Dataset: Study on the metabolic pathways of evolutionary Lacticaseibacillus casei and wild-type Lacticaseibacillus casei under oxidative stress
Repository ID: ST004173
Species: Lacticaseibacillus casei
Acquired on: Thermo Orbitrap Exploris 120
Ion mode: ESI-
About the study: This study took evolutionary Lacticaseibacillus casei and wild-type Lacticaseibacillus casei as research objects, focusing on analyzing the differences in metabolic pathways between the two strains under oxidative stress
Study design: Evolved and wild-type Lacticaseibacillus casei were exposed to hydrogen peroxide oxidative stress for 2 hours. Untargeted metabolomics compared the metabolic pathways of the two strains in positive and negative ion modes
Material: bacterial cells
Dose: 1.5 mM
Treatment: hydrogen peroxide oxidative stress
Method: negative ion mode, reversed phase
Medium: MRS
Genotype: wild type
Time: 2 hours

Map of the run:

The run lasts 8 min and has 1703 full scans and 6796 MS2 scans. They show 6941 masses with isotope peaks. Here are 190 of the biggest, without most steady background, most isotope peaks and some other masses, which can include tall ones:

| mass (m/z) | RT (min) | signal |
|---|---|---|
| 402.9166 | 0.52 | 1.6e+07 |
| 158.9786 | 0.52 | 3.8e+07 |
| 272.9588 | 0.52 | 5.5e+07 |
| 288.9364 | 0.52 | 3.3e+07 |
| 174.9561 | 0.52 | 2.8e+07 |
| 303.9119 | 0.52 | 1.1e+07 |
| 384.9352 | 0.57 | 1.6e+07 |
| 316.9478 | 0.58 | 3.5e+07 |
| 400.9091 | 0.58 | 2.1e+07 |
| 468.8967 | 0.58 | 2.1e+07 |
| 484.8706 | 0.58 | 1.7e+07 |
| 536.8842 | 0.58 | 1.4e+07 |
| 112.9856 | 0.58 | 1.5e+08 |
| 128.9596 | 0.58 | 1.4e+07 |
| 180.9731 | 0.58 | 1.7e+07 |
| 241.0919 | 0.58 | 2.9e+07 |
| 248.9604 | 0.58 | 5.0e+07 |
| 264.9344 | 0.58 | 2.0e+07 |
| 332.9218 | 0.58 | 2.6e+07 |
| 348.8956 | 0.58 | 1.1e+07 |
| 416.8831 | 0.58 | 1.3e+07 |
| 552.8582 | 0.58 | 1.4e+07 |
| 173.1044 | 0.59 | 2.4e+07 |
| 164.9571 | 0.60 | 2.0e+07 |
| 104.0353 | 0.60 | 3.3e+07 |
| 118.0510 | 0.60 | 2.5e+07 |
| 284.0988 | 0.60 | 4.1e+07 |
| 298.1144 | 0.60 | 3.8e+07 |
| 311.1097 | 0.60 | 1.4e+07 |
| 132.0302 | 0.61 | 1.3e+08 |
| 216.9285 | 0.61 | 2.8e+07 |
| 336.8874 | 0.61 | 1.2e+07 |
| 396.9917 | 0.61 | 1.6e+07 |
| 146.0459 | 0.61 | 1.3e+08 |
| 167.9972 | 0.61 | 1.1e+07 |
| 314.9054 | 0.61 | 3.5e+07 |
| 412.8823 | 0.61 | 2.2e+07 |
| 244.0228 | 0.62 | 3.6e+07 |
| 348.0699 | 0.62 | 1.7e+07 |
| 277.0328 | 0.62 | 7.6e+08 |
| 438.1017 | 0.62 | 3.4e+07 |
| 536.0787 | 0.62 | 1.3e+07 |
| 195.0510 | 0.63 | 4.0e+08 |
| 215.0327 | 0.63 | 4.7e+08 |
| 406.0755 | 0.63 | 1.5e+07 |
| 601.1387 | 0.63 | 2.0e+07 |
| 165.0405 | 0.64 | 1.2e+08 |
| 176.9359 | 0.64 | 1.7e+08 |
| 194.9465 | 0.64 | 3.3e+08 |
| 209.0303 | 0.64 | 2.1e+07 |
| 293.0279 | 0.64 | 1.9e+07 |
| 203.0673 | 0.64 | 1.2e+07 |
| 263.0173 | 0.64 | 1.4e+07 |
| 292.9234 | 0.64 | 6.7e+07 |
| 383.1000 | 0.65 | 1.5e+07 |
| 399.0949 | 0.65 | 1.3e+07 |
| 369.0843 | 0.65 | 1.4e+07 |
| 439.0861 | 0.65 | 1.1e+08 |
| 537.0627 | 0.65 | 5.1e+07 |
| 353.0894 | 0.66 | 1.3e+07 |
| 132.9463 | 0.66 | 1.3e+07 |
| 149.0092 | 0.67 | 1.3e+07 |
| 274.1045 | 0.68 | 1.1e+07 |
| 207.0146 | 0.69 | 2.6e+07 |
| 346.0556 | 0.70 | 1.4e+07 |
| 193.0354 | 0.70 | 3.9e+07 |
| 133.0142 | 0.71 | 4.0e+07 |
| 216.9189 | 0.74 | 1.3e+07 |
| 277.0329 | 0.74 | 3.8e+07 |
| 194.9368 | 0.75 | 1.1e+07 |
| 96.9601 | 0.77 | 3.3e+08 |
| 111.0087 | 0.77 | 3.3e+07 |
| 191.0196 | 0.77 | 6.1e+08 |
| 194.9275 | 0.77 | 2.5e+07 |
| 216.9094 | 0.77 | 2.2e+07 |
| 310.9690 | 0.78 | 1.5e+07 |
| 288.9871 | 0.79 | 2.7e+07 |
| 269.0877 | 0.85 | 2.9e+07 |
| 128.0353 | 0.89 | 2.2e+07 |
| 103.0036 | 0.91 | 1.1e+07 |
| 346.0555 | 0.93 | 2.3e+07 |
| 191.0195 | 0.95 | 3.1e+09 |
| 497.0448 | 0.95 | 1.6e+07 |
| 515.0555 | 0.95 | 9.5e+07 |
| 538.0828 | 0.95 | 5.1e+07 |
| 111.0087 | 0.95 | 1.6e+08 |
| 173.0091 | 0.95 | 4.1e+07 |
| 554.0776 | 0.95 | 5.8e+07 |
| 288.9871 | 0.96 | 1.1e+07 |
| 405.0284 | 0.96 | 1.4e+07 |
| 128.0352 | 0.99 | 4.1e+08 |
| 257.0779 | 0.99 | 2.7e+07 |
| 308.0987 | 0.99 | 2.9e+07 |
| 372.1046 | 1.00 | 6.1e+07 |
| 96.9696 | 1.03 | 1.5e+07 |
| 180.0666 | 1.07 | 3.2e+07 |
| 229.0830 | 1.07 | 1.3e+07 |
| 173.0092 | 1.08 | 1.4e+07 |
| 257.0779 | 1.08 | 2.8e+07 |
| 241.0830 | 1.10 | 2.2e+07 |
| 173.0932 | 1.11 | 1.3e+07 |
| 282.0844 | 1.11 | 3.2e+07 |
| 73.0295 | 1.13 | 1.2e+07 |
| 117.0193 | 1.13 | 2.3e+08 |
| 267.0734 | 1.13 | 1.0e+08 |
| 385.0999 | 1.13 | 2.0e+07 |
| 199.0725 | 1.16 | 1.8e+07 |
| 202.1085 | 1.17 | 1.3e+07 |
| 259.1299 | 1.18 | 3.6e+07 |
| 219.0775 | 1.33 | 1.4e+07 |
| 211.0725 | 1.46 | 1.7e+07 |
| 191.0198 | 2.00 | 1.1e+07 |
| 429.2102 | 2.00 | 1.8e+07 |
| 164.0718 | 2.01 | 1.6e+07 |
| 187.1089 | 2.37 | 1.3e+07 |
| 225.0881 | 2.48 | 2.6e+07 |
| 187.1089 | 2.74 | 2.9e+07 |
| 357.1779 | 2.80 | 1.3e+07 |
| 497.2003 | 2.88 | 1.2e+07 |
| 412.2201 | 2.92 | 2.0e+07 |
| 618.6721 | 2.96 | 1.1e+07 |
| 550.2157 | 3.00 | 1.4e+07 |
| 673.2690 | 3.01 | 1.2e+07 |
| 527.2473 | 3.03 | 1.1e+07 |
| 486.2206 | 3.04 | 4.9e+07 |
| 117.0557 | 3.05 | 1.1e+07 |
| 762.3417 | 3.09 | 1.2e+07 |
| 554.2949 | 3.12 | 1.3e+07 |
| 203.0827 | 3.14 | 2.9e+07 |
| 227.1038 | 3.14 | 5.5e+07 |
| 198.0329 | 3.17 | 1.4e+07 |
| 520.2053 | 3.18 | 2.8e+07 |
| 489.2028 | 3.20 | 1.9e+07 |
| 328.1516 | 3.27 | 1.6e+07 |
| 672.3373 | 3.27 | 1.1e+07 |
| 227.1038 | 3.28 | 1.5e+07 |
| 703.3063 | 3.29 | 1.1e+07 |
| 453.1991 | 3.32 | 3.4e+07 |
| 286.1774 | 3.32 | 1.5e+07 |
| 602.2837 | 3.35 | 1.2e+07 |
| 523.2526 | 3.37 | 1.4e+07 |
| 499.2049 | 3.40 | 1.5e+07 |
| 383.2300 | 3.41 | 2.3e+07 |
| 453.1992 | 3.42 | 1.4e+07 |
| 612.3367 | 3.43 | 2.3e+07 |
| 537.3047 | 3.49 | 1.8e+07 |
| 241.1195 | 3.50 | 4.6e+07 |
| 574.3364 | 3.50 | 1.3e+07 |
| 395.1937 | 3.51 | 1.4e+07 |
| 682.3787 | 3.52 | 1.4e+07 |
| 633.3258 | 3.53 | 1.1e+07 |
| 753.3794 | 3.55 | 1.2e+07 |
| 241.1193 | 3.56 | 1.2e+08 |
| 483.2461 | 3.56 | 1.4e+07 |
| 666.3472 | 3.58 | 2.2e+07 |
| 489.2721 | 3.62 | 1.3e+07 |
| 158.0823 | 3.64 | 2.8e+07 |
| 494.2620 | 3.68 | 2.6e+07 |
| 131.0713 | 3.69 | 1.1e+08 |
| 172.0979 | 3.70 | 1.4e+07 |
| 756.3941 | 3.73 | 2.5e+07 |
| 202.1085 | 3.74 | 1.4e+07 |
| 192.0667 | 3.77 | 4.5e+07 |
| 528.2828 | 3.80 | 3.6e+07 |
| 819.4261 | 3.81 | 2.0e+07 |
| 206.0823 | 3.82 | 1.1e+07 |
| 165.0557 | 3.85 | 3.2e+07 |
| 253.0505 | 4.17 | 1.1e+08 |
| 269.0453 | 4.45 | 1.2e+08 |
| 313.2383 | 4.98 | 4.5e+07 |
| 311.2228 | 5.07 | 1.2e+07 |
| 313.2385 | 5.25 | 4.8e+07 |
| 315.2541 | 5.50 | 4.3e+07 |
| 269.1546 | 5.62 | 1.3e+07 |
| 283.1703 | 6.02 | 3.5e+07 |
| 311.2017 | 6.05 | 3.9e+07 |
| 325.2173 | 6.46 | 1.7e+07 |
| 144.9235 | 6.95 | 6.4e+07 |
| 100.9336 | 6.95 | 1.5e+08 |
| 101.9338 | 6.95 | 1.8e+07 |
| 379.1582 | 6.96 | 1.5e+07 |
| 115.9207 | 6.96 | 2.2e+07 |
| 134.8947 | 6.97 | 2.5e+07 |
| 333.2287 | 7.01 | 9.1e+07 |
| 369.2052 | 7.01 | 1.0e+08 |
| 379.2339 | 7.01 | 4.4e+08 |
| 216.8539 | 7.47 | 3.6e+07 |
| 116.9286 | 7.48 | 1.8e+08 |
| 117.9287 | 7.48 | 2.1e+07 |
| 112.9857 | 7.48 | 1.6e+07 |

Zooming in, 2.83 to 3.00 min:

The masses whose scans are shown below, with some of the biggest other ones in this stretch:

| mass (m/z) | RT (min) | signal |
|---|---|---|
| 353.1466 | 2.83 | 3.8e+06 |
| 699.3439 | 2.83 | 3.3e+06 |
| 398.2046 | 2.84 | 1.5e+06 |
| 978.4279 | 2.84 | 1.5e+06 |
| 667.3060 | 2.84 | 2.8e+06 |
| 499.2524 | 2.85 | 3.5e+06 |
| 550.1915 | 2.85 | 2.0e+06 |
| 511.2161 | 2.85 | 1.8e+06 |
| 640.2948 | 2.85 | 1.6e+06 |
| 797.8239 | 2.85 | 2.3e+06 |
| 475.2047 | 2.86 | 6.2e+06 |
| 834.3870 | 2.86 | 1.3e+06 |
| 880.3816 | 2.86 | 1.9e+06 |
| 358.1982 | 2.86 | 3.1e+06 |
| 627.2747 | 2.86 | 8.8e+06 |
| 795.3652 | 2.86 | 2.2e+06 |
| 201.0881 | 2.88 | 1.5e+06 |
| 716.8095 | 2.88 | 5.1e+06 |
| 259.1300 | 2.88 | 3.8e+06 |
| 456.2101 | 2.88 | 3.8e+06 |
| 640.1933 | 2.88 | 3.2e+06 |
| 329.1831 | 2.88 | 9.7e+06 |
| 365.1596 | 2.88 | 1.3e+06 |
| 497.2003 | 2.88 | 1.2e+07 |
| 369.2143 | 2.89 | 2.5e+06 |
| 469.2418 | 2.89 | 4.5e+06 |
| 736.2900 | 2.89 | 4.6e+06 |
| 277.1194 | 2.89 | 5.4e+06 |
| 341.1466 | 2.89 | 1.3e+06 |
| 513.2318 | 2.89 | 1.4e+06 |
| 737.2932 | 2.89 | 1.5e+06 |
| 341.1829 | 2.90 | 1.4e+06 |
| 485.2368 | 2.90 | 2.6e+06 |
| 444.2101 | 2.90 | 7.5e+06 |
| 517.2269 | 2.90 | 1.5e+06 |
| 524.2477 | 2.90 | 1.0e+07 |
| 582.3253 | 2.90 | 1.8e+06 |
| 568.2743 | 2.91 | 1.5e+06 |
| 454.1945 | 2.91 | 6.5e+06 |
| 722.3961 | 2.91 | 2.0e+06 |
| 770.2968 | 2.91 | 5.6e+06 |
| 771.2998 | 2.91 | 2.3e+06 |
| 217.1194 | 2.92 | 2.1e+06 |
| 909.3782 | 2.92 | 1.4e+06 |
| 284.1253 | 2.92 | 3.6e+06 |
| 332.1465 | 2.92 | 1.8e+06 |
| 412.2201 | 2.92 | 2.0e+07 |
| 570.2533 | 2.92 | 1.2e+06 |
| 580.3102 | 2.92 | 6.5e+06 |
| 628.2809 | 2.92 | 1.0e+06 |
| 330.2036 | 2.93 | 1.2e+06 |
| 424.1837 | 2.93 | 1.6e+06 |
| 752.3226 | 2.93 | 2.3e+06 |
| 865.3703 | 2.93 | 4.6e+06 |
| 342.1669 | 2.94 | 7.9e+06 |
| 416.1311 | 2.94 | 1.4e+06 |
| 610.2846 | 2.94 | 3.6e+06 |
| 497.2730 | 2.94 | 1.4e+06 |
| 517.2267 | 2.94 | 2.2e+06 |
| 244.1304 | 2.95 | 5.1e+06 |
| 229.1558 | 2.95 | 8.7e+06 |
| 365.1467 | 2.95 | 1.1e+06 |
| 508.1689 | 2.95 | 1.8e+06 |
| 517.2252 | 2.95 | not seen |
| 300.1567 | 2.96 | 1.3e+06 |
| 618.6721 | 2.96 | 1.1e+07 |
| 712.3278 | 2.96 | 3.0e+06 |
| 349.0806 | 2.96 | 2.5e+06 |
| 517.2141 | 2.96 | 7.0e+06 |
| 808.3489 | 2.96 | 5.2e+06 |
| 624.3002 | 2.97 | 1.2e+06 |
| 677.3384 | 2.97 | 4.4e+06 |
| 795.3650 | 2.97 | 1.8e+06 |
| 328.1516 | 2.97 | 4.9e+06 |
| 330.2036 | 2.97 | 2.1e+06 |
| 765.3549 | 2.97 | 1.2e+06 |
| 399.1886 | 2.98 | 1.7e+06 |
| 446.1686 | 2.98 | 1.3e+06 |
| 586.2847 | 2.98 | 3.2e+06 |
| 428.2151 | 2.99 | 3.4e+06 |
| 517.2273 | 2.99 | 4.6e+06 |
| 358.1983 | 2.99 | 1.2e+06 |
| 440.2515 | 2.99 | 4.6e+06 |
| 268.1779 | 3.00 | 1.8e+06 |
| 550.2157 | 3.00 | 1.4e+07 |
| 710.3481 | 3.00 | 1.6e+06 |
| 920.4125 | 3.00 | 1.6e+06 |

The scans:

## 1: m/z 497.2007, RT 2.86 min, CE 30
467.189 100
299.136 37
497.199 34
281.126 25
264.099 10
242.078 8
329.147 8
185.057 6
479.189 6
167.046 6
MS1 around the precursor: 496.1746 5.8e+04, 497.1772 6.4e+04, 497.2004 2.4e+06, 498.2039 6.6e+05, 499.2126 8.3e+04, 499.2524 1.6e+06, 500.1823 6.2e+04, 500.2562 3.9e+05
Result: Likely formula C20H30N6O9 ([M-H]-, ion C20H29N6O9-). Confidence 0.93.
Assigned peaks: 167.046 = C7H7N2O3-; 185.057 = C7H9N2O4-; 242.078 = C9H12N3O5-; 264.099 = C12H14N3O4-; 281.126 = C12H17N4O4-; 299.136 = C12H19N4O5- (loss of C8H10N2O4); 329.147 = C13H21N4O6- (loss of C7H8N2O3); 467.189 = C19H27N6O8- (loss of CH2O); 479.189 = C20H27N6O8- (loss of H2O); 497.199 = C20H29N6O9- (precursor)

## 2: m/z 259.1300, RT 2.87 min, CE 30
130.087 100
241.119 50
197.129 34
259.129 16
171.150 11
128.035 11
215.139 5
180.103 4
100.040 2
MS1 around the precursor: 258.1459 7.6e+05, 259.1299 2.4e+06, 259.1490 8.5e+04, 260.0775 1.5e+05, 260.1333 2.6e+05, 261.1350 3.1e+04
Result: Likely formula C11H20N2O5 ([M-H]-, ion C11H19N2O5-). Confidence 1.00. Class: Carboxylic acids and derivatives.
Assigned peaks: 128.035 = C5H6NO3- (loss of C6H13NO2); 130.087 = C6H12NO2- (loss of C5H7NO3); 171.150 = C9H19N2O- (loss of C2O4); 197.129 = C10H17N2O2- (loss of CH2O3); 241.119 = C11H17N2O4- (loss of H2O); 259.129 = C11H19N2O5- (precursor)
Structure candidates for C11H20N2O5 [M-H]-, most likely first: Glu-Leu, CC(C)CC(NC(=O)C(N)CCC(=O)O)C(=O)O (0.22); glutamylisoleucine, CCC(C)C(NC(=O)C(N)CCC(=O)O)C(=O)O (0.11); other (0.67)

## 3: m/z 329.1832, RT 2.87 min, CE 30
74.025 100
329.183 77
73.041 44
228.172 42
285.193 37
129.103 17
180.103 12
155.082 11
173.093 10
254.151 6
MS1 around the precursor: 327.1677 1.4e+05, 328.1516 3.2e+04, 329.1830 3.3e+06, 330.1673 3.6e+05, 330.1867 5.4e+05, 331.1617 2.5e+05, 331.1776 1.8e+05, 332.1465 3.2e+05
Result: Likely formula C14H26N4O5 ([M-H]-, ion C14H25N4O5-). Confidence 1.00.
Assigned peaks: 73.041 = C2H5N2O-; 74.025 = C2H4NO2-; 129.103 = C6H13N2O-; 155.082 = C7H11N2O2- (loss of C7H14N2O3); 173.093 = C7H13N2O3- (loss of C7H12N2O2); 180.103 = C10H14NO2- (loss of C4H11N3O3); 228.172 = C11H22N3O2- (loss of C3H3NO3); 254.151 = C12H20N3O3- (loss of C2H5NO2); 285.193 = C13H25N4O3- (loss of CO2); 329.183 = C14H25N4O5- (precursor)
Structure candidates for C14H26N4O5 [M-H]-, most likely first: CC(C)C(NC(=O)CN)C(=O)NC(C(=O)NCC(=O)O)C(C)C (in silico) (0.22); other (0.78)

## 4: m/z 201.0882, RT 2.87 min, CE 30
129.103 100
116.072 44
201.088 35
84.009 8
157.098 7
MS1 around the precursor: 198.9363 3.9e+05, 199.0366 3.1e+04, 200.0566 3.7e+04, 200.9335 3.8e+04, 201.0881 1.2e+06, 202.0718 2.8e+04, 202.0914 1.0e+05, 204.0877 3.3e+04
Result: Ion formula C8H13N2O4-; adduct and structure open. Confidence 1.00.
Assigned peaks: 84.009 = C3H2NO2- (loss of C5H11NO2); 116.072 = C5H10NO2- (loss of C3H3NO2); 129.103 = C6H13N2O- (loss of C2O3); 157.098 = C7H13N2O2- (loss of CO2); 201.088 = C8H13N2O4- (precursor)

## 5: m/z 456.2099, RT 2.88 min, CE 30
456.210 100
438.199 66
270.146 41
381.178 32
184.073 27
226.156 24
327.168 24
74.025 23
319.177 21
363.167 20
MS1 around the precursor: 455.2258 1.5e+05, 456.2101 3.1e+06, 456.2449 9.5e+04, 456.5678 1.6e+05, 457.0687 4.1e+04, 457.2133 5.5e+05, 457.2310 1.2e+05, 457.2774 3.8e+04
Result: Likely formula C19H31N5O8 ([M-H]-, ion C19H30N5O8-). Confidence 1.00. Class: Polypeptides.
Assigned peaks: 74.025 = C2H4NO2-; 184.073 = C7H10N3O3-; 226.156 = C11H20N3O2-; 270.146 = C12H20N3O4- (loss of C7H10N2O4); 319.177 = C16H23N4O3- (loss of C3H7NO5); 327.168 = C14H23N4O5- (loss of C5H7NO3); 363.167 = C17H23N4O5- (loss of C2H7NO3); 381.178 = C17H25N4O6- (loss of C2H5NO2); 438.199 = C19H28N5O7- (loss of H2O); 456.210 = C19H30N5O8- (precursor)

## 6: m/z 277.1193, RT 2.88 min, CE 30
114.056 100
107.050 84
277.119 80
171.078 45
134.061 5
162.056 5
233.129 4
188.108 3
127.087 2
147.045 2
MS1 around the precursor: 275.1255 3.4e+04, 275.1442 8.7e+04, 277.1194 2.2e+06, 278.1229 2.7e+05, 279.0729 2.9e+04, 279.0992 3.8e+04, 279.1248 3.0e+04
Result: [M-H]- of C14H18N2O4; probably tyrosyl-proline, NC(Cc1ccc(O)cc1)C(=O)N1CCCC1C(=O)O or a near isomer. Confidence 0.89. Class: Carboxylic acids and derivatives.
Assigned peaks: 107.050 = C7H7O- (loss of C7H10N2O3); 114.056 = C5H8NO2- (loss of C9H9NO2); 134.061 = C8H8NO- (loss of C6H9NO3); 162.056 = C9H8NO2- (loss of C5H9NO2); 171.078 = C7H11N2O3- (loss of C7H6O); 233.129 = C13H17N2O2- (loss of CO2); 277.119 = C14H17N2O4- (precursor)

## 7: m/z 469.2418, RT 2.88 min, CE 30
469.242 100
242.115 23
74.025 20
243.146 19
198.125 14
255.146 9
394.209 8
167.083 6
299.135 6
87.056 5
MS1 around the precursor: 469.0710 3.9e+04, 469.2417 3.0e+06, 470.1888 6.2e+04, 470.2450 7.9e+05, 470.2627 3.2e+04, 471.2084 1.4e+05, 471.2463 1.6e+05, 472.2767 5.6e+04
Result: Likely formula C20H34N6O7 ([M-H]-, ion C20H33N6O7-). Confidence 0.97. Class: Polypeptides.
Assigned peaks: 74.025 = C2H4NO2-; 87.056 = C3H7N2O-; 167.083 = C8H11N2O2-; 198.125 = C9H16N3O2-; 242.115 = C10H16N3O4-; 243.146 = C10H19N4O3-; 255.146 = C11H19N4O3-; 299.135 = C12H19N4O5- (loss of C8H14N2O2); 394.209 = C18H28N5O5- (loss of C2H5NO2); 469.242 = C20H33N6O7- (precursor)
Structure candidates for C20H34N6O7 [M-H]-, most likely first: CC(N)C(=O)NC(C(=O)NCC(=O)N1CCCC1C(=O)NC(C)C(=O)NCC(=O)O)C(C)C (in silico) (0.10); other (0.90)

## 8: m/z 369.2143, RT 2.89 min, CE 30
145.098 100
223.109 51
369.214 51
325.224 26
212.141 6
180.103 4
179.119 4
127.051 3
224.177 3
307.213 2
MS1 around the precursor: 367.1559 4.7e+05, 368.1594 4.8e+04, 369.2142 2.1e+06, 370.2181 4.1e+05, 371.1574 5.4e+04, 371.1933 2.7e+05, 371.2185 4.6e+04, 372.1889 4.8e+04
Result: Ion formula C17H29N4O5-; adduct and structure open. Confidence 1.00. Class: Polypeptides.
Assigned peaks: 145.098 = C6H13N2O2-; 212.141 = C10H18N3O2- (loss of C7H11NO3); 223.109 = C11H15N2O3- (loss of C6H14N2O2); 325.224 = C16H29N4O3- (loss of CO2); 369.214 = C17H29N4O5- (precursor)

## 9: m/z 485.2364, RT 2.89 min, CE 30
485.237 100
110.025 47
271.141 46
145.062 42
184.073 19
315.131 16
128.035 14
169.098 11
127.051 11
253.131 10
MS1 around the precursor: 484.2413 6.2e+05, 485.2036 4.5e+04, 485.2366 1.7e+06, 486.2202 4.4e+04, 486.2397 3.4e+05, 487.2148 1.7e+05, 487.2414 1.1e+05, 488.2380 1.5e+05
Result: Likely formula C20H34N6O8 ([M-H]-, ion C20H33N6O8-). Confidence 1.00.
Assigned peaks: 110.025 = C5H4NO2-; 127.051 = C5H7N2O2-; 128.035 = C5H6NO3-; 145.062 = C5H9N2O3-; 169.098 = C8H13N2O2-; 184.073 = C7H10N3O3-; 253.131 = C11H17N4O3-; 271.141 = C11H19N4O4-; 315.131 = C12H19N4O6- (loss of C8H14N2O2); 485.237 = C20H33N6O8- (precursor)

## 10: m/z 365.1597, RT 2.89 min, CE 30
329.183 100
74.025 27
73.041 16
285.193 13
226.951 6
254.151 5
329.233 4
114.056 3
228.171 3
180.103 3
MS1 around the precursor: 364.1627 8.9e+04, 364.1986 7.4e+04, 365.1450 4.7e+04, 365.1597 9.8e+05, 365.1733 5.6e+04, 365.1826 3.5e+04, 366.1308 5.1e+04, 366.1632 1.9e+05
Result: Elutes with scan 3, and together they fit one molecule, C14H26N4O5, as [M-H]- there and [M+Cl]- here. That would make the ion C14H26ClN4O5-.
Assigned peaks: 73.041 = C2H5N2O-; 74.025 = C2H4NO2-; 254.151 = C12H20N3O3- (loss of C2H6ClNO2); 285.193 = C13H25N4O3- (loss of CHClO2); 329.183 = C14H25N4O5- (loss of HCl)
Structure candidates for C14H26N4O5 [M+Cl]-, most likely first: CC(C)C(NC(=O)CN)C(=O)NC(C(=O)NCC(=O)O)C(C)C (in silico) (0.12); other (0.88)

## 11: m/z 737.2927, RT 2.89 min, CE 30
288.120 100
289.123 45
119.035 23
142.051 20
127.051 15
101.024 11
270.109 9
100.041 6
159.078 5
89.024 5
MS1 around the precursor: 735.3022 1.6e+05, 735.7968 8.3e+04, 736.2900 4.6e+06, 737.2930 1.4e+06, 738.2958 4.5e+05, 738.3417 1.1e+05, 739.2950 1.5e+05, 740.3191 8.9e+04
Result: [M-H]- of C29H47N5O17; probably (NAG)(DAM)-Aq, CC(=O)NC1C(OC2C(COC(C)=O)OC(O)C(NC(C)=O)C2OC(C)C(=O)NC(C)C(=O)NC(CCC(=O)O)C(N)=O)OC(CO)C(O)C1O or a near isomer. The selected precursor is its M+1 isotope peak. Confidence 0.77.

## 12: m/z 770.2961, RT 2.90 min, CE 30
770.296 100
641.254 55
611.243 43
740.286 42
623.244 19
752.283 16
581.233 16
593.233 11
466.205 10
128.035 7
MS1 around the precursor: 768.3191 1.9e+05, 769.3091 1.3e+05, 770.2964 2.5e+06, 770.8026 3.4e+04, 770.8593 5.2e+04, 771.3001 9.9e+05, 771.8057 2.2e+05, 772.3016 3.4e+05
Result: Best ion formula, uncertain: C30H44N9O15-. Confidence 0.65.
Assigned peaks: 128.035 = C5H6NO3-; 641.254 = C25H37N8O12- (loss of C5H7NO3); 740.286 = C29H42N9O14- (loss of CH2O); 770.296 = C30H44N9O15- (precursor)

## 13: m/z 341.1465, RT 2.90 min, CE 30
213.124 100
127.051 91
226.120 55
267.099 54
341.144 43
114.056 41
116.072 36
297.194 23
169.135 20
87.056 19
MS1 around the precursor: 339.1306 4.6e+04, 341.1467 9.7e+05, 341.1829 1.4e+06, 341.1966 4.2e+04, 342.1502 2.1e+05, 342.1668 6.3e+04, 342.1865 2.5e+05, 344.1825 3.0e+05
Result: Tentative formulas, best first: C14H21N4O6-, score 0.63. Top candidate: [M-H]- of C14H22N4O6. Under C14H21N4O6-: peaks explained: 267.099 C12H15N2O5-, 226.120 C10H16N3O3-, 213.124 C10H17N2O3-, 169.135 C9H17N2O-, 127.051 C5H7N2O2-, 116.072 C5H10NO2-, 114.056 C5H8NO2-, 87.056 C3H7N2O-. The spectrum may be mixed.

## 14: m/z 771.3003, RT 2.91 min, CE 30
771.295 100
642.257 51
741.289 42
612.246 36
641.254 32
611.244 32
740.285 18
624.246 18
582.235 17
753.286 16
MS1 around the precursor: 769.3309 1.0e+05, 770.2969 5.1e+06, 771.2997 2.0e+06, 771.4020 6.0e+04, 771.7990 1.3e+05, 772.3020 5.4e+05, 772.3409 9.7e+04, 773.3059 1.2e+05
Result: Mass differences fit CH2O to 741.289, C5H7NO3 to 642.257.

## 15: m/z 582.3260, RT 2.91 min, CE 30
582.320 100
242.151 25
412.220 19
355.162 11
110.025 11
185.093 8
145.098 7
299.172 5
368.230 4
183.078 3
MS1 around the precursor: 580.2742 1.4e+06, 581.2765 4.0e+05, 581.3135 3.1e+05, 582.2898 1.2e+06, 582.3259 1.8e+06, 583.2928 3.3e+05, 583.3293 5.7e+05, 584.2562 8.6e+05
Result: By mass alone: 145.098 C6H13N2O2-, 110.025 C5H4NO2-.

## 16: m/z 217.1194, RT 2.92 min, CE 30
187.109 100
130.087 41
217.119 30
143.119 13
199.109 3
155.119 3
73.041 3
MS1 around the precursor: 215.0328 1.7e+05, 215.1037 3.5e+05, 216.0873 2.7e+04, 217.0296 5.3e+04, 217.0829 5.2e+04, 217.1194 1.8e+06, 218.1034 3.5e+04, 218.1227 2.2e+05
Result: [M-H]- of C9H18N2O4; probably Serylleucine, CC(C)CC(NC(=O)C(N)CO)C(=O)O or a near isomer. Confidence 0.72. Class: Carboxylic acids and derivatives.
Assigned peaks: 130.087 = C6H12NO2- (loss of C3H5NO2); 143.119 = C7H15N2O- (loss of C2H2O3); 187.109 = C8H15N2O3- (loss of CH2O); 217.119 = C9H17N2O4- (precursor)
Structure candidates for C9H18N2O4 [M-H]-, most likely first: Serylleucine, CC(C)CC(NC(=O)C(N)CO)C(=O)O (0.39); Ser-Ile, CCC(C)C(NC(=O)C(N)CO)C(=O)O (0.12); other (0.49)

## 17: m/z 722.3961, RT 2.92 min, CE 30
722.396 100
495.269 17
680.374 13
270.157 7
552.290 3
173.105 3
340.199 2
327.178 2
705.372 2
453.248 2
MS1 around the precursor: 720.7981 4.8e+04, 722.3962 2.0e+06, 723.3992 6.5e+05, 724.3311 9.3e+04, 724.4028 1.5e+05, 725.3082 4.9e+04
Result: Likely formula C31H53N11O9 ([M-H]-, ion C31H52N11O9-). Confidence 0.80.
Assigned peaks: 173.105 = C6H13N4O2-; 270.157 = C11H20N5O3-; 340.199 = C15H26N5O4-; 495.269 = C21H35N8O6-; 552.290 = C23H38N9O7- (loss of C8H14N2O2); 680.374 = C30H50N9O9- (loss of CH2N2); 722.396 = C31H52N11O9- (precursor)

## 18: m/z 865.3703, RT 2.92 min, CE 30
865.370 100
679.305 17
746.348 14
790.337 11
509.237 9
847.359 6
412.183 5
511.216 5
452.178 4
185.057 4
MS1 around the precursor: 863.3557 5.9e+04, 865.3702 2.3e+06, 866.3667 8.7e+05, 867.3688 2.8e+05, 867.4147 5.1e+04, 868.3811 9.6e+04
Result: Mass differences fit H2O to 847.359, C2H5NO2 to 790.337.

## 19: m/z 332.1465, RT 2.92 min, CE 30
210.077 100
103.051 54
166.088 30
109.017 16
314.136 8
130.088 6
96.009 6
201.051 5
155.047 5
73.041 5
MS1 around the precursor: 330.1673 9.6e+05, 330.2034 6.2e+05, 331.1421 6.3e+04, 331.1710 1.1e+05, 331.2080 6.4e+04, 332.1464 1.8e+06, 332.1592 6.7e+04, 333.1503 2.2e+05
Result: Likely formula C13H23N3O7 ([M-H]-, ion C13H22N3O7-). Confidence 1.00. Class: Polypeptides.
Assigned peaks: 73.041 = C2H5N2O-; 96.009 = C4H2NO2-; 103.051 = C3H7N2O2-; 109.017 = C5H3NO2-•; 130.088 = C6H12NO2-; 155.047 = C6H7N2O3- (loss of C7H15NO4); 166.088 = C9H12NO2- (loss of C4H10N2O5); 201.051 = C7H9N2O5- (loss of C6H13NO2); 210.077 = C10H12NO4- (loss of C3H10N2O3); 314.136 = C13H20N3O6- (loss of H2O)
Structure candidates for C13H23N3O7 [M-H]-, most likely first: Ser-Asp-Ile, CCC(C)C(NC(=O)C(CC(=O)O)NC(=O)C(N)CO)C(=O)O (0.09); Ser-Asp-Leu, CC(C)CC(NC(=O)C(CC(=O)O)NC(=O)C(N)CO)C(=O)O (0.07); other (0.84)

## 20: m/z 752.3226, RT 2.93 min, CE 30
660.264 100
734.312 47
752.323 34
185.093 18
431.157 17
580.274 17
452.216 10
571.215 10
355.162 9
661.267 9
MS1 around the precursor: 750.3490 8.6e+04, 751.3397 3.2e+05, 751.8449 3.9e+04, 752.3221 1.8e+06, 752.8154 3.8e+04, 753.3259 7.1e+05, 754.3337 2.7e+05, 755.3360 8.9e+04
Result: Best ion formula, uncertain: C31H46N9O13-. Confidence 0.51.
Assigned peaks: 185.093 = C8H13N2O3-; 431.157 = C20H23N4O7-; 660.264 = C29H38N7O11- (loss of C2H8N2O2); 734.312 = C31H44N9O12- (loss of H2O); 752.323 = C31H46N9O13- (precursor)

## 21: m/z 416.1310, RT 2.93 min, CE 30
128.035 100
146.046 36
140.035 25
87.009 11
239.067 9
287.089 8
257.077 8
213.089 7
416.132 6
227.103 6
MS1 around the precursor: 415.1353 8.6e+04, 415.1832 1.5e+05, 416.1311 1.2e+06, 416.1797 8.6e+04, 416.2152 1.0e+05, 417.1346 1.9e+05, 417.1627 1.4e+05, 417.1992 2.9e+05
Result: Likely formula C16H23N3O10 ([M-H]-, ion C16H22N3O10-). Confidence 0.83.
Assigned peaks: 87.009 = C3H3O3-; 128.035 = C5H6NO3-; 140.035 = C6H6NO3-; 146.046 = C5H8NO4-; 213.089 = C9H13N2O4-; 227.103 = C10H15N2O4- (loss of C6H7NO6); 239.067 = C10H11N2O5- (loss of C6H11NO5); 257.077 = C10H13N2O6- (loss of C6H9NO4); 287.089 = C11H15N2O7- (loss of C5H7NO3); 416.132 = C16H22N3O10- (precursor)

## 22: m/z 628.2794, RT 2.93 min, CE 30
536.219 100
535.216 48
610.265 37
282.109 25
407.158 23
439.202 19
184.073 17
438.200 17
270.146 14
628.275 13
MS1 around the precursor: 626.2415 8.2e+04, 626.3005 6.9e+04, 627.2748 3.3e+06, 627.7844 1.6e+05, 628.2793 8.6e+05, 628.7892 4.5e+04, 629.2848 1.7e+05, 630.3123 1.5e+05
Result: Best ion formula, uncertain: C25H39N8O11-. The selected precursor is its M+1 isotope peak. Confidence 0.67.

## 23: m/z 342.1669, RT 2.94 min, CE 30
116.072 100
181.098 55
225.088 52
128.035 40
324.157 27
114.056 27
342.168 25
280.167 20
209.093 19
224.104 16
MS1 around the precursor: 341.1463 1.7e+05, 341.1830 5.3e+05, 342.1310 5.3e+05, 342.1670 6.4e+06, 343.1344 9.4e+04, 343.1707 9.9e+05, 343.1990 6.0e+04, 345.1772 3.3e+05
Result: [M-H]- of C15H25N3O6; probably Pro-Glu-Val, CC(C)C(NC(=O)C(CCC(=O)O)NC(=O)C1CCCN1)C(=O)O or a near isomer. Confidence 0.74.
Assigned peaks: 114.056 = C5H8NO2-; 116.072 = C5H10NO2-; 128.035 = C5H6NO3-; 181.098 = C9H13N2O2- (loss of C6H11NO4); 209.093 = C10H13N2O3- (loss of C5H11NO3); 224.104 = C10H14N3O3- (loss of C5H10O3); 225.088 = C10H13N2O4- (loss of C5H11NO2); 280.167 = C14H22N3O3- (loss of CH2O3); 324.157 = C15H22N3O5- (loss of H2O); 342.168 = C15H24N3O6- (precursor)

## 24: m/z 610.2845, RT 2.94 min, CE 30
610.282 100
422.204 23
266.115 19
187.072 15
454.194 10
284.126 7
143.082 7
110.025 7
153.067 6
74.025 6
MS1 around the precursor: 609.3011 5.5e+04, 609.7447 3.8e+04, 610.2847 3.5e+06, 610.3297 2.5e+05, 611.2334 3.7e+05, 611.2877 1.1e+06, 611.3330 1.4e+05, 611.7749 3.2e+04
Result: Likely formula C26H41N7O10 ([M-H]-, ion C26H40N7O10-). Confidence 0.83.
Assigned peaks: 74.025 = C2H4NO2-; 110.025 = C5H4NO2-; 143.082 = C6H11N2O2-; 153.067 = C7H9N2O2-; 187.072 = C7H11N2O4-; 266.115 = C12H16N3O4-; 454.194 = C19H28N5O8- (loss of C7H12N2O2); 610.282 = C26H40N7O10- (precursor)

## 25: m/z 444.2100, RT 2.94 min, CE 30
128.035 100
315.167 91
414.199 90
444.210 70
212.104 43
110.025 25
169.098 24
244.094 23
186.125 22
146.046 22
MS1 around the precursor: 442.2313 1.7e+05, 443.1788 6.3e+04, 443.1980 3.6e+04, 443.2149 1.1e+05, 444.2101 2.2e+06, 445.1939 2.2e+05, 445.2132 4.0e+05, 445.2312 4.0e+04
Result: Likely formula C18H31N5O8 ([M-H]-, ion C18H30N5O8-). Confidence 0.93.
Assigned peaks: 110.025 = C5H4NO2-; 128.035 = C5H6NO3-; 146.046 = C5H8NO4-; 169.098 = C8H13N2O2-; 186.125 = C8H16N3O2-; 212.104 = C9H14N3O3-; 244.094 = C9H14N3O5-; 315.167 = C13H23N4O5- (loss of C5H7NO3); 414.199 = C17H28N5O7- (loss of CH2O); 444.210 = C18H30N5O8- (precursor)

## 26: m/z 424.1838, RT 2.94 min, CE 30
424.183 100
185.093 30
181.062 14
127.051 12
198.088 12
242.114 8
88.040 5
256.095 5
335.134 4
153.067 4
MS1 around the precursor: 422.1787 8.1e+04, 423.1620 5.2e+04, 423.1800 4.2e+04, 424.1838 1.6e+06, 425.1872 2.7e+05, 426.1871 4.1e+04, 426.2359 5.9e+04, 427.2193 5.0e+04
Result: Ion formula C18H26N5O7-; adduct and structure open. Confidence 0.99. Class: Polypeptides.
Assigned peaks: 88.040 = C3H6NO2-; 127.051 = C5H7N2O2-; 153.067 = C7H9N2O2-; 181.062 = C8H9N2O3-; 185.093 = C8H13N2O3-; 198.088 = C8H12N3O3-; 242.114 = C10H16N3O4- (loss of C8H10N2O3); 256.095 = C10H14N3O5- (loss of C8H12N2O2); 424.183 = C18H26N5O7- (precursor)

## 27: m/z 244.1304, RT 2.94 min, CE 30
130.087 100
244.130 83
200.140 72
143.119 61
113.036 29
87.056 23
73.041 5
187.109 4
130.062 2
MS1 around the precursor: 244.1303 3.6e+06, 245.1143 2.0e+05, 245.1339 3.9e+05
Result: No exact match. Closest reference: Gly-Gly-Gly, NCC(=O)NCC(=O)NCC(=O)O ([M-H]- 188.0677), shifted by +56.0626 (+C4H8). So [M-H]- of C10H19N3O4. Treat the relationship as a lead only.
Assigned peaks: 73.041 = C2H5N2O- (loss of C8H13NO3); 87.056 = C3H7N2O- (loss of C7H11NO3); 113.036 = C4H5N2O2- (loss of C6H13NO2); 130.087 = C6H12NO2- (loss of C4H6N2O2); 143.119 = C7H15N2O- (loss of C3H3NO3); 187.109 = C8H15N2O3- (loss of C2H3NO); 200.140 = C9H18N3O2- (loss of CO2); 244.130 = C10H18N3O4- (precursor)

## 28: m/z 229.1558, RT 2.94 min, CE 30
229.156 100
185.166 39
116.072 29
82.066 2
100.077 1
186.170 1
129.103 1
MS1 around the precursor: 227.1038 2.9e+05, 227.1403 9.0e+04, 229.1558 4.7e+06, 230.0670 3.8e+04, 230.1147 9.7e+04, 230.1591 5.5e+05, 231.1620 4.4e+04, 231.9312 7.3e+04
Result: Ion formula C11H21N2O3-; adduct and structure open. Possibly formed in the source. Confidence 1.00.
Assigned peaks: 82.066 = C5H8N- (loss of C6H13NO3); 116.072 = C5H10NO2- (loss of C6H11NO); 185.166 = C10H21N2O- (loss of CO2); 229.156 = C11H21N2O3- (precursor)

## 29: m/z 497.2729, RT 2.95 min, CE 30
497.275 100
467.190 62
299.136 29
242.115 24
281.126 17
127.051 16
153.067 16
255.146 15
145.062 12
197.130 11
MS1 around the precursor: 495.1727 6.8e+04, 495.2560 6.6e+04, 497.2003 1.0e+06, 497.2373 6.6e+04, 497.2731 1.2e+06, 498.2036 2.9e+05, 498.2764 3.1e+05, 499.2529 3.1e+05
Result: Likely formula C22H38N6O7 ([M-H]-, ion C22H37N6O7-). Confidence 0.95.
Assigned peaks: 127.051 = C5H7N2O2-; 145.062 = C5H9N2O3-; 153.067 = C7H9N2O2-; 197.130 = C10H17N2O2-; 242.115 = C10H16N3O4-; 255.146 = C11H19N4O3-; 281.126 = C12H17N4O4-; 299.136 = C12H19N4O5- (loss of C10H18N2O2); 497.275 = C22H37N6O7- (precursor)

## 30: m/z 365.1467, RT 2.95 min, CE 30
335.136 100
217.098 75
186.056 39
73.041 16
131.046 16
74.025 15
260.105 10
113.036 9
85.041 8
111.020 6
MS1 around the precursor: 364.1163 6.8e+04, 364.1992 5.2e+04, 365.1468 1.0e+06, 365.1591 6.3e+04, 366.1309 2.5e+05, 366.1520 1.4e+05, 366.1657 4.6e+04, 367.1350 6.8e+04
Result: Likely formula C16H22N4O6 ([M-H]-, ion C16H21N4O6-). Confidence 0.99.
Assigned peaks: 73.041 = C2H5N2O-; 74.025 = C2H4NO2-; 85.041 = C3H5N2O-; 111.020 = C4H3N2O2-; 113.036 = C4H5N2O2-; 131.046 = C4H7N2O3-; 186.056 = C11H8NO2- (loss of C5H13N3O4); 217.098 = C12H13N2O2- (loss of C4H8N2O4); 260.105 = C13H14N3O3- (loss of C3H7NO3); 335.136 = C15H19N4O5- (loss of CH2O)

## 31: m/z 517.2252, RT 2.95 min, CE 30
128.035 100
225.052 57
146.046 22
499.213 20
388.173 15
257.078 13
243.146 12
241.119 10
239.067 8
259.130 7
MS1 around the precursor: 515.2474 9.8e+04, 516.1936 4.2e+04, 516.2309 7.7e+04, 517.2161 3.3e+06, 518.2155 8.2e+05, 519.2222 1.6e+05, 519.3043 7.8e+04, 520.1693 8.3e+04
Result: Likely formula C20H34N6O10 ([M-H]-, ion C20H33N6O10-). This scan alone may not settle the call. Confidence 0.88.
Assigned peaks: 128.035 = C5H6NO3-; 146.046 = C5H8NO4-; 225.052 = C9H9N2O5-; 239.067 = C10H11N2O5-; 241.119 = C11H17N2O4-; 243.146 = C10H19N4O3-; 257.078 = C10H13N2O6-; 259.130 = C11H19N2O5-; 388.173 = C16H26N3O8- (loss of C4H7N3O2)

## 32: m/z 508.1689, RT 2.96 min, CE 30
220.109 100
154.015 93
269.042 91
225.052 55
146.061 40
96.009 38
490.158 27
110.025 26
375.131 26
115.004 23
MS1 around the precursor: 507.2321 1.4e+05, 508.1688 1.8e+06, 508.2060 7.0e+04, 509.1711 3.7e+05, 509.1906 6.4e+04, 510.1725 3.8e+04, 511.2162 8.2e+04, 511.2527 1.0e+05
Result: [M-H]- of C21H27N5O10; probably NCC(=O)NC(Cc1ccccc1)C(=O)NC(CC(=O)O)C(=O)NCC(=O)NC(CC(=O)O)C(=O)O or a near isomer. Confidence 0.71. Class: Polypeptides.
Assigned peaks: 96.009 = C4H2NO2-; 110.025 = C5H4NO2-; 115.004 = C4H3O4-; 146.061 = C9H8NO-; 154.015 = C6H4NO4-; 220.109 = C11H14N3O2-; 225.052 = C9H9N2O5-; 269.042 = C10H9N2O7-; 375.131 = C17H19N4O6- (loss of C4H7NO4); 490.158 = C21H24N5O9- (loss of H2O)

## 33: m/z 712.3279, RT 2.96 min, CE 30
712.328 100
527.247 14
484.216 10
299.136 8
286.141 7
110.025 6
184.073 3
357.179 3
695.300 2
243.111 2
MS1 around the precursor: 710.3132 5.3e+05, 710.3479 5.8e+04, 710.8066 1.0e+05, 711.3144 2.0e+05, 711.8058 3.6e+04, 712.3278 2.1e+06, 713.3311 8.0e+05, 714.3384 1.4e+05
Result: Likely formula C29H47N9O12 ([M-H]-, ion C29H46N9O12-). Confidence 0.76.
Assigned peaks: 110.025 = C5H4NO2-; 184.073 = C7H10N3O3-; 286.141 = C12H20N3O5-; 299.136 = C12H19N4O5-; 357.179 = C16H21N8O2-; 527.247 = C22H35N6O9- (loss of C7H11N3O3); 695.300 = C29H43N8O12- (loss of NH3); 712.328 = C29H46N9O12- (precursor)

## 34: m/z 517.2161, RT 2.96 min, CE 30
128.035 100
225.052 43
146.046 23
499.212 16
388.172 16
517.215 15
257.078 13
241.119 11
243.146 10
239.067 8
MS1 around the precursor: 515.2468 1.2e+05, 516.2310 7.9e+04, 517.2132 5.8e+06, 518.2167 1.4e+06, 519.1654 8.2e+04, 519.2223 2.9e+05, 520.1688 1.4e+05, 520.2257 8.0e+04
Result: Best ion formula, uncertain: C21H33N4O11-. Confidence 0.61.
Assigned peaks: 128.035 = C5H6NO3-; 146.046 = C5H8NO4-; 225.052 = C9H9N2O5-; 239.067 = C10H11N2O5-; 241.119 = C11H17N2O4-; 243.146 = C10H19N4O3-; 257.078 = C10H13N2O6-; 388.172 = C16H26N3O8- (loss of C5H7NO3); 517.215 = C21H33N4O11- (precursor)

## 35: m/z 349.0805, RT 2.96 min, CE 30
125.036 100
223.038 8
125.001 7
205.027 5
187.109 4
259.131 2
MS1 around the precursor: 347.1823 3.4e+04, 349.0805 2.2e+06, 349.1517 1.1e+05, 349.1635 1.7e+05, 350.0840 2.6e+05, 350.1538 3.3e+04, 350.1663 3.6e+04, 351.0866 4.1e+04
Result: Likely formula C12H19N2O8P ([M-H]-, ion C12H18N2O8P-). Confidence 1.00.
Assigned peaks: 125.001 = C2H6O4P-; 125.036 = C5H5N2O2-; 187.109 = C8H15N2O3- (loss of C4H3O5P); 205.027 = C7H10O5P- (loss of C5H8N2O3); 223.038 = C7H12O6P- (loss of C5H6N2O2)
Structure candidates for C12H19N2O8P [M-H]-, most likely first: CCOP(=O)(O)OCC1OC(n2cc(C)c(=O)[nH]c2=O)CC1O (in silico) (0.10); COP(=O)(OC)OCC1OC(n2cc(C)c(=O)[nH]c2=O)CC1O (in silico) (0.06); other (0.84)

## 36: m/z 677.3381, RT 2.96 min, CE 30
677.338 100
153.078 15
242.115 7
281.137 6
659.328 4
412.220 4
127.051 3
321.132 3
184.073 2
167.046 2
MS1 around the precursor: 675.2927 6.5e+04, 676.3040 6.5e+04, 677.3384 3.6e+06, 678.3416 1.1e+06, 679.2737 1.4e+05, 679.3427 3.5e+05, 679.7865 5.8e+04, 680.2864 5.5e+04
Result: [M-H]- of C29H46N10O9; a weak lead is CC(C)CC(NC(=O)CNC(=O)C(CCC(N)=O)NC(=O)C(N)Cc1cnc[nH]1)C(=O)N1CCCC1C(=O)NC(CCC(N)=O)C(=O)O or something close to it. Confidence 0.51. Class: Polypeptides.
Assigned peaks: 127.051 = C5H7N2O2-; 153.078 = C6H9N4O-; 167.046 = C7H7N2O3-; 184.073 = C7H10N3O3-; 242.115 = C10H16N3O4-; 281.137 = C11H17N6O3-; 321.132 = C13H17N6O4-; 412.220 = C18H30N5O6-; 659.328 = C29H43N10O8- (loss of H2O); 677.338 = C29H45N10O9- (precursor)
Structure candidates for C29H46N10O9 [M-H]-, most likely first: CC(C)CC(NC(=O)CNC(=O)C(CCC(N)=O)NC(=O)C(N)Cc1cnc[nH]1)C(=O)N1CCCC1C(=O)NC(CCC(N)=O)C(=O)O (0.32); CCC(C)C(NC(=O)CNC(=O)C(CCC(N)=O)NC(=O)C(N)Cc1cnc[nH]1)C(=O)N1CCCC1C(=O)NC(CCC(N)=O)C(=O)O (in silico) (0.05); other (0.63)

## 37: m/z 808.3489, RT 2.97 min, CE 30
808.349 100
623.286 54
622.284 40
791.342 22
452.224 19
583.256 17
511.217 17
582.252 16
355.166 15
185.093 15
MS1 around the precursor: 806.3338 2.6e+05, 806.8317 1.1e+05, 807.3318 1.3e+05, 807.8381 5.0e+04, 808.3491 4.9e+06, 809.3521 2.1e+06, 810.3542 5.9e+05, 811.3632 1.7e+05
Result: No confident match or formula.

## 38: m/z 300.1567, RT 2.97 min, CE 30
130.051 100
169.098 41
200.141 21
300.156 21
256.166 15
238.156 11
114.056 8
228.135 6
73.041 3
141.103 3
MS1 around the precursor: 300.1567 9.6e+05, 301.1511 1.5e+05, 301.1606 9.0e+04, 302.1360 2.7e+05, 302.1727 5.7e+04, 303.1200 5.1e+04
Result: Ion formula C13H22N3O5-; adduct and structure open. Confidence 1.00. Class: Carboxylic acids and derivatives.
Assigned peaks: 114.056 = C5H8NO2- (loss of C8H14N2O3); 130.051 = C5H8NO3- (loss of C8H14N2O2); 169.098 = C8H13N2O2- (loss of C5H9NO3); 200.141 = C9H18N3O2- (loss of C4H4O3); 228.135 = C10H18N3O3- (loss of C3H4O2); 238.156 = C12H20N3O2- (loss of CH2O3); 256.166 = C12H22N3O3- (loss of CO2); 300.156 = C13H22N3O5- (precursor)

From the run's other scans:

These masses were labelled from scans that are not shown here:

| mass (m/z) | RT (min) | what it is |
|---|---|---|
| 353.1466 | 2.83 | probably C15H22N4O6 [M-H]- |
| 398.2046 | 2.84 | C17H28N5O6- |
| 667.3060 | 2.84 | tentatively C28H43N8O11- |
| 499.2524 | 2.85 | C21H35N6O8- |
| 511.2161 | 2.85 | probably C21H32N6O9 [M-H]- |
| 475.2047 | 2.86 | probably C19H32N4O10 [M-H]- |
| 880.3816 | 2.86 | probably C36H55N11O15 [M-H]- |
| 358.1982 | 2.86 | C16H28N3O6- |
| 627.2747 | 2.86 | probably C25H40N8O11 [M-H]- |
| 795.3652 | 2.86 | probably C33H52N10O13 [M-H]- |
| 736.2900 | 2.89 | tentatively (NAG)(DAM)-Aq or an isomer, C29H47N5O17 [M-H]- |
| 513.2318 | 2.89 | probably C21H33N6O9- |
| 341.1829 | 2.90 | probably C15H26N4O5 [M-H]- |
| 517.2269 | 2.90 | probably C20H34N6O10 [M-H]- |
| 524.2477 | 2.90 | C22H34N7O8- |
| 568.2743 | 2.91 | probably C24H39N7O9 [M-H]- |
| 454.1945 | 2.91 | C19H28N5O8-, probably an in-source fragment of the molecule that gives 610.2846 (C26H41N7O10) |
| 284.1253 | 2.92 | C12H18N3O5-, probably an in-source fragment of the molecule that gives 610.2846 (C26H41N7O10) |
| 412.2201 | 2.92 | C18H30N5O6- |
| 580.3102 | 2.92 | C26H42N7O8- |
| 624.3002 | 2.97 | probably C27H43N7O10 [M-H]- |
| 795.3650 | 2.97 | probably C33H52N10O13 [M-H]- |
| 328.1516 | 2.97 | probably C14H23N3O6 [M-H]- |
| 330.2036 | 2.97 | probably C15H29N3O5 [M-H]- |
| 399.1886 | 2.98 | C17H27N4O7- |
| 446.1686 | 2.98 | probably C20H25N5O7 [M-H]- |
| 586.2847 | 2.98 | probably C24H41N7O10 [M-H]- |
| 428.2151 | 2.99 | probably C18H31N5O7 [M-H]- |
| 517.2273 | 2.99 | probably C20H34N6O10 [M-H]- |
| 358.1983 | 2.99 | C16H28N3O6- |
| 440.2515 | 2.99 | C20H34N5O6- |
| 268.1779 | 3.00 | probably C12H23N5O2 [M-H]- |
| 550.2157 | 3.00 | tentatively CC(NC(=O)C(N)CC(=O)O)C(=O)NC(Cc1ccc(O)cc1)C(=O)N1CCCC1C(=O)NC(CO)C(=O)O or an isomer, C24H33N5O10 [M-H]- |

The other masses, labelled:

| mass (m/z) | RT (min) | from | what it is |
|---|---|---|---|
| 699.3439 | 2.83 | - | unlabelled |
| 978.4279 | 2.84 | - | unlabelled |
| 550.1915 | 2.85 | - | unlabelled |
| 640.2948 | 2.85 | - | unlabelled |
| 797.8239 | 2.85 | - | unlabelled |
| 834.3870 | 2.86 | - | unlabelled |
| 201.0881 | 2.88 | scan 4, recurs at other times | C8H13N2O4- (perhaps background, or a peak's tail) |
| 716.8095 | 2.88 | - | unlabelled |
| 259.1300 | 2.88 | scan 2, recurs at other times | probably C11H20N2O5 [M-H]- (perhaps background, or a peak's tail) |
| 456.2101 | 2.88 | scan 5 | probably C19H31N5O8 [M-H]- |
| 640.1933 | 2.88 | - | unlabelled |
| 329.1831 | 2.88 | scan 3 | probably C14H26N4O5 [M-H]- |
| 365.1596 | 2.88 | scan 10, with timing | probably [M+Cl]- of the molecule that gives 329.1831 (C14H26N4O5) |
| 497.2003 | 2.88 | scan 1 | probably C20H30N6O9 [M-H]- |
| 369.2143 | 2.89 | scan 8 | C17H29N4O5- |
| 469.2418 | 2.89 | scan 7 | probably C20H34N6O7 [M-H]- |
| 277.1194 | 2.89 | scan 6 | likely tyrosyl-proline or an isomer, C14H18N2O4 [M-H]- |
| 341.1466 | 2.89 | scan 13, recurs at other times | unlabelled (perhaps background, or a peak's tail) |
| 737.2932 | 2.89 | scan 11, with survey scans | probably an isotope peak of 736.2900 |
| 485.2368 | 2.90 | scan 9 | probably C20H34N6O8 [M-H]- |
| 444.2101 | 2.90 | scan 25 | probably C18H31N5O8 [M-H]- |
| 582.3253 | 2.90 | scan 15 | unlabelled |
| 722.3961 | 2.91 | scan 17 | probably C31H53N11O9 [M-H]- |
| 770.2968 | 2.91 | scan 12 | tentatively C30H44N9O15- |
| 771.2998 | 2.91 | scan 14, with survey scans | probably an isotope peak of 770.2968 |
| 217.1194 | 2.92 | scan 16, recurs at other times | likely Serylleucine or an isomer, C9H18N2O4 [M-H]- (perhaps background, or a peak's tail) |
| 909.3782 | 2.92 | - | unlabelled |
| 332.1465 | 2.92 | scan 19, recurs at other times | probably C13H23N3O7 [M-H]- (perhaps background, or a peak's tail) |
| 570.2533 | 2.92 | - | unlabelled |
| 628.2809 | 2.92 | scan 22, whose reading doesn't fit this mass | unlabelled |
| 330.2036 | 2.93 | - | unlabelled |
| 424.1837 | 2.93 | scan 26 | C18H26N5O7- |
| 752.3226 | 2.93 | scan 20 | tentatively C31H46N9O13- |
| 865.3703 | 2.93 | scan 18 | unlabelled |
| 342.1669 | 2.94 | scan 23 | likely Pro-Glu-Val or an isomer, C15H25N3O6 [M-H]- |
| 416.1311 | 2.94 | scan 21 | probably C16H23N3O10 [M-H]- |
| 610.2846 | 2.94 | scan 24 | probably C26H41N7O10 [M-H]- |
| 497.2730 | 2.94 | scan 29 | probably C22H38N6O7 [M-H]- |
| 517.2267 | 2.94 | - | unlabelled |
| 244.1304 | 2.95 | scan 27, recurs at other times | probably C10H19N3O4 [M-H]- (perhaps background, or a peak's tail) |
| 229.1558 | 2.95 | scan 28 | C11H21N2O3- |
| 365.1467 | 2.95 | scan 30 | probably C16H22N4O6 [M-H]- |
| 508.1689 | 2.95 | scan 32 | likely NCC(=O)NC(Cc1ccccc1)C(=O)NC(CC(=O)O)C(=O)NCC(=O)NC(CC(=O)O)C(=O)O or an isomer, C21H27N5O10 [M-H]- |
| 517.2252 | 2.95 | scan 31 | probably C20H34N6O10 [M-H]- (not in the survey scan, so doubtful) |
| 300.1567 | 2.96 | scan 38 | C13H22N3O5- |
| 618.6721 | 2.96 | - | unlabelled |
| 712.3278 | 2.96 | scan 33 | probably C29H47N9O12 [M-H]- |
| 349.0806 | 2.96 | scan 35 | probably C12H19N2O8P [M-H]- |
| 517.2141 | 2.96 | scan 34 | tentatively C21H33N4O11- |
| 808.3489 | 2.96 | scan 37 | unlabelled |
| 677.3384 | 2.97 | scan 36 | tentatively CC(C)CC(NC(=O)CNC(=O)C(CCC(N)=O)NC(=O)C(N)Cc1cnc[nH]1)C(=O)N1CCCC1C(=O)NC(CCC(N)=O)C(=O)O or an isomer, C29H46N10O9 [M-H]- |
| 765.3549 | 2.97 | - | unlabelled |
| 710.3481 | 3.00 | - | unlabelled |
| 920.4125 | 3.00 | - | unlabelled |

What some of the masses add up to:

- At 2.88 min, 2 masses probably come from one molecule, C14H26N4O5: 329.1831 [M-H]- and 365.1596 [M+Cl]-.
- At 2.94 min, 3 masses probably come from one molecule, C26H41N7O10: 610.2846 [M-H]-, 284.1253 fragment and 454.1945 fragment.